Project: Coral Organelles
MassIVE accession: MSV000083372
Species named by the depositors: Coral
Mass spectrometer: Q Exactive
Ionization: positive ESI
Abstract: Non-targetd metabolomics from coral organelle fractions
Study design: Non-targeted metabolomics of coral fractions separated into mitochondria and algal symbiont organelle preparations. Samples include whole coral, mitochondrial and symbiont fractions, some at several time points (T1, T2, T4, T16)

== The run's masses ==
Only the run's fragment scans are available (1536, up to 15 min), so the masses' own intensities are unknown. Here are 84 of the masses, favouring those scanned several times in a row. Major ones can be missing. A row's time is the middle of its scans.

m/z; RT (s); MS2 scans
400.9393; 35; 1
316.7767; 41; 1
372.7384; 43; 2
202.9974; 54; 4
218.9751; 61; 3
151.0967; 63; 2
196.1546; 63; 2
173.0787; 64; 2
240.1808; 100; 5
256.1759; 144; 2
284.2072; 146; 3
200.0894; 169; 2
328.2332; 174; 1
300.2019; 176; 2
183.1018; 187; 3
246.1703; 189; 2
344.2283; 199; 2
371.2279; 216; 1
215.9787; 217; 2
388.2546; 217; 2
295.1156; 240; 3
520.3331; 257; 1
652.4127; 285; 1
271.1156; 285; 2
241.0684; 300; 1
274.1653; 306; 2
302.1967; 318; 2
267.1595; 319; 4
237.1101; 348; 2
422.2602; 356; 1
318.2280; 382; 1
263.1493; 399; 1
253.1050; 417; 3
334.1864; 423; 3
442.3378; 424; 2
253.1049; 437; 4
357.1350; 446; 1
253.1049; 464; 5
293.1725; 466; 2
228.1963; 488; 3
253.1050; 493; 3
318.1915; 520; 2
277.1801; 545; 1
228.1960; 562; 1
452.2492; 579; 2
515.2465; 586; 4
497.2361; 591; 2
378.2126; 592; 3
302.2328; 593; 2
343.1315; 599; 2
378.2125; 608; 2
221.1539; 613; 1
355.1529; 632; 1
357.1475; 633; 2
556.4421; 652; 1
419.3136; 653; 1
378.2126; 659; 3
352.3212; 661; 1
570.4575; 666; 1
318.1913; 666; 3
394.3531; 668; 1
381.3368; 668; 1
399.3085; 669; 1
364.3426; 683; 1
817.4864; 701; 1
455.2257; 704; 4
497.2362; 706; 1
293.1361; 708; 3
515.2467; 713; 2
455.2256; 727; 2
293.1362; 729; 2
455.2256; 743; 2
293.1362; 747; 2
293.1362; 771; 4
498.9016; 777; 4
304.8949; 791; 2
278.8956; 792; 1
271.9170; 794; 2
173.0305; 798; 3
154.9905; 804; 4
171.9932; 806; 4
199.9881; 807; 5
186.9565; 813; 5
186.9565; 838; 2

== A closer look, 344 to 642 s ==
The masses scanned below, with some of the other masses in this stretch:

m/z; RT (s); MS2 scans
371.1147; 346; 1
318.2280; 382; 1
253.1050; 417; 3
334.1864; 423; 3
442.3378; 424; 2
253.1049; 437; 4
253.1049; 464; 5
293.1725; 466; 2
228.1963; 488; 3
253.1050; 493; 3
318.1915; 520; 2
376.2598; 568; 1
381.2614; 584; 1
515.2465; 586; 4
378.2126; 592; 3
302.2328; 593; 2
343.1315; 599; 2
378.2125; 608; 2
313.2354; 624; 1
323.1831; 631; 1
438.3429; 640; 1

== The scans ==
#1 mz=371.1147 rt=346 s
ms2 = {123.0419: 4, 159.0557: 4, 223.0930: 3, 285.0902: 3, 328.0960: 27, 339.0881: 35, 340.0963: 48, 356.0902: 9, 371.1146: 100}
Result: Losses from the precursor: CH4O to 339.0881. Ranked ion formulas (unconfirmed): C21H15N4O3+ 0.17.

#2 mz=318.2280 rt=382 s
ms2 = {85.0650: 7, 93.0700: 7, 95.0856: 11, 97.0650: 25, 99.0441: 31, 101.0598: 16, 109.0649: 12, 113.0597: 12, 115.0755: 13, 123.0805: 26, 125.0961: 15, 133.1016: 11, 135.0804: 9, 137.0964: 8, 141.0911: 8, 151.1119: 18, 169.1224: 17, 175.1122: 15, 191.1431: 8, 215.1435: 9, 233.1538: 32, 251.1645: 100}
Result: Ion C16H32NO5+, likely [M+NH4]+ of C16H28O5; structure open.
Peaks:
  251.1645 C15H23O3+
  233.1538 C15H21O2+
  215.1435 C15H19O+
  191.1431 C13H19O+
  169.1224 C10H17O2+
  151.1119 C10H15O+
  141.0911 C8H13O2+
  137.0964 C9H13O+
  135.0804 C9H11O+
  133.1016 C10H13+
  125.0961 C8H13O+
  115.0755 C6H11O2+
  113.0597 C6H9O2+
  109.0649 C7H9O+
  101.0598 C5H9O2+
  99.0441 C5H7O2+
  97.0650 C6H9O+
  95.0856 C7H11+
  93.0700 C7H9+
  85.0650 C5H9O+

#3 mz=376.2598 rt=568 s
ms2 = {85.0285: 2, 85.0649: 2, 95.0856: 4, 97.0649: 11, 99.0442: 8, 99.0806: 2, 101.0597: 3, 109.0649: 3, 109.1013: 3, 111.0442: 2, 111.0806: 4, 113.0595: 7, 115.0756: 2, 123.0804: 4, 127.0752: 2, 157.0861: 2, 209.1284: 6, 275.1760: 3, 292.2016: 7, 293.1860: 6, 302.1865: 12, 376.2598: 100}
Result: Ion C21H34N3O3+, likely [M+H]+ of C21H33N3O3; structure open.
Candidates for C21H33N3O3 [M+H]+, with the chance of each:
  CC(C)(C)C(=O)Nc1cc(NC(=O)C(C)(C)C)cc(NC(=O)C(C)(C)C)c1 0.43
  N-[3,5-bis(2-methylbutanoylamino)phenyl]-2-methylbutanamide, CCC(C)C(=O)Nc1cc(NC(=O)C(C)CC)cc(NC(=O)C(C)CC)c1 0.04
  CC(C)CC(=O)Nc1cc(NC(=O)C(C)(C)C)cc(NC(=O)C(C)(C)C)c1 0.03
  other 0.50
Peaks:
  376.2598 precursor
  302.1865 C17H24N3O2+ (C4H10O lost)
  293.1860 C16H25N2O3+ (C5H9N lost)
  292.2016 C16H26N3O2+ (C5H8O lost)
  275.1760 C16H23N2O2+
  209.1284 C11H17N2O2+
  157.0861 C8H13O3+
  127.0752 C7H11O2+
  115.0756 C6H11O2+
  113.0595 C6H9O2+
  111.0806 C7H11O+
  111.0442 C6H7O2+
  109.1013 C8H13+
  109.0649 C7H9O+
  101.0597 C5H9O2+
  99.0806 C6H11O+
  99.0442 C5H7O2+
  97.0649 C6H9O+
  95.0856 C7H11+
  85.0649 C5H9O+
  85.0285 C4H5O2+

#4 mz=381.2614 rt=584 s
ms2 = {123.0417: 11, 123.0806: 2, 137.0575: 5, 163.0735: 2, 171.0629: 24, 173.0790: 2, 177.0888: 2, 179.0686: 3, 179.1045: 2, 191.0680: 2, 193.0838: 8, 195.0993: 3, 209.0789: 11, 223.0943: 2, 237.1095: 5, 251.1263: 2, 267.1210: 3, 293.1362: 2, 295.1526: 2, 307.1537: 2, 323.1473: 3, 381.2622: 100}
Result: Tentative composition C20H38NaO5+.
Peaks:
  381.2622 precursor
  295.1526 C14H24NaO5+ (C6H14 lost)
  267.1210 C12H20NaO5+
  251.1263 C12H20NaO4+
  237.1095 C11H18NaO4+
  223.0943 C10H16NaO4+
  209.0789 C9H14NaO4+
  195.0993 C9H16NaO3+
  193.0838 C9H14NaO3+
  179.1045 C9H16NaO2+
  179.0686 C8H12NaO3+
  177.0888 C9H14NaO2+
  173.0790 C6H14NaO4+
  171.0629 C6H12NaO4+
  163.0735 C8H12NaO2+
  137.0575 C6H10NaO2+

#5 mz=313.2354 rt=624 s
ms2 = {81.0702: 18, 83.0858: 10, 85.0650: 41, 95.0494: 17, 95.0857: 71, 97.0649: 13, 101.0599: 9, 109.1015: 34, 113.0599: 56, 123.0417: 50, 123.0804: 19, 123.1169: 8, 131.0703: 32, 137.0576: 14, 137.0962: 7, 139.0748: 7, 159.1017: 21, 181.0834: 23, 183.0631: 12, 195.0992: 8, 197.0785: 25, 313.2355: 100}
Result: Ion C16H34NaO4+, likely [M+Na]+ of C16H34O4; structure open. Likely class: Organooxygen compounds. This ion alone may not settle the call.
Peaks:
  313.2355 precursor
  159.1017 C8H15O3+
  137.0962 C9H13O+
  131.0703 C6H11O3+
  123.1169 C9H15+
  113.0599 C6H9O2+
  109.1015 C8H13+
  101.0599 C5H9O2+
  97.0649 C6H9O+
  95.0857 C7H11+
  95.0494 C6H7O+
  85.0650 C5H9O+
  83.0858 C6H11+
  81.0702 C6H9+

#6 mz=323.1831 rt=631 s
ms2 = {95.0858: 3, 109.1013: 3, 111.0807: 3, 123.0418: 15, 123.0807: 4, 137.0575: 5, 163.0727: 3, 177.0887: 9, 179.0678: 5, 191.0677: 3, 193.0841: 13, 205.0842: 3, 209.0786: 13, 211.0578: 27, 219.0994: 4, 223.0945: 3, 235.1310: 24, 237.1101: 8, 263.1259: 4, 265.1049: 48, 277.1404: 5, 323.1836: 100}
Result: Tentative composition C16H28NaO5+.
Peaks:
  323.1836 precursor
  277.1404 C14H22NaO4+ (C2H6O lost)
  265.1049 C12H18NaO5+ (C4H10 lost)
  263.1259 C13H20NaO4+ (C3H8O lost)
  237.1101 C11H18NaO4+ (C5H10O lost)
  235.1310 C12H20NaO3+ (C4H8O2 lost)
  223.0945 C10H16NaO4+
  219.0994 C11H16NaO3+
  211.0578 C8H12NaO5+
  209.0786 C9H14NaO4+
  205.0842 C10H14NaO3+
  193.0841 C9H14NaO3+
  191.0677 C9H12NaO3+
  179.0678 C8H12NaO3+
  177.0887 C9H14NaO2+
  163.0727 C8H12NaO2+
  137.0575 C6H10NaO2+
  111.0807 C7H11O+
  109.1013 C8H13+
  95.0858 C7H11+

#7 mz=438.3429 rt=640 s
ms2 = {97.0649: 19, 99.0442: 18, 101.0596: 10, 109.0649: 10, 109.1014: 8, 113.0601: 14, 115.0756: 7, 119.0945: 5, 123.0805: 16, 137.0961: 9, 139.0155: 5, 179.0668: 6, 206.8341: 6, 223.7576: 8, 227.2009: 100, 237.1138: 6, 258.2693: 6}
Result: Ranked ion formulas (unconfirmed): C22H48NO7+ 0.72. Top candidate: [M+NH4]+ of C22H44O7. Under C22H48NO7+: fragments: 227.2009 C14H27O2+, 137.0961 C9H13O+, 115.0756 C6H11O2+, 113.0601 C6H9O2+, 109.1014 C8H13+, 109.0649 C7H9O+, 101.0596 C5H9O2+, 99.0442 C5H7O2+, 97.0649 C6H9O+.

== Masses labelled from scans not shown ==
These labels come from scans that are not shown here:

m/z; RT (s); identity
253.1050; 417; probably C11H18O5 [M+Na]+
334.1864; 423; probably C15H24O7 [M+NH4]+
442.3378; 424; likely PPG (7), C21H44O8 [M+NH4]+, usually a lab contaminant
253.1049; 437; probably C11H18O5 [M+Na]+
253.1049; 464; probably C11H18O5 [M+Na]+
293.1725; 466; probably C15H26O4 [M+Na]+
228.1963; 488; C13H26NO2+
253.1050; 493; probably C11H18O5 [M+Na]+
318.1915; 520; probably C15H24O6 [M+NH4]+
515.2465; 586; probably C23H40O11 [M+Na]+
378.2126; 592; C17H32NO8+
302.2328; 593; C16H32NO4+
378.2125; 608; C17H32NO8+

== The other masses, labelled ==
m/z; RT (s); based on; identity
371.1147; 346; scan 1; unknown
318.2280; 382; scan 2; probably C16H28O5 [M+NH4]+
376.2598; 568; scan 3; probably C21H33N3O3 [M+H]+
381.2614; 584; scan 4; tentatively C20H38NaO5+
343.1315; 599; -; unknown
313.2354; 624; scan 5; probably C16H34O4 [M+Na]+
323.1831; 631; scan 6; tentatively C16H28NaO5+
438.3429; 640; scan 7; unknown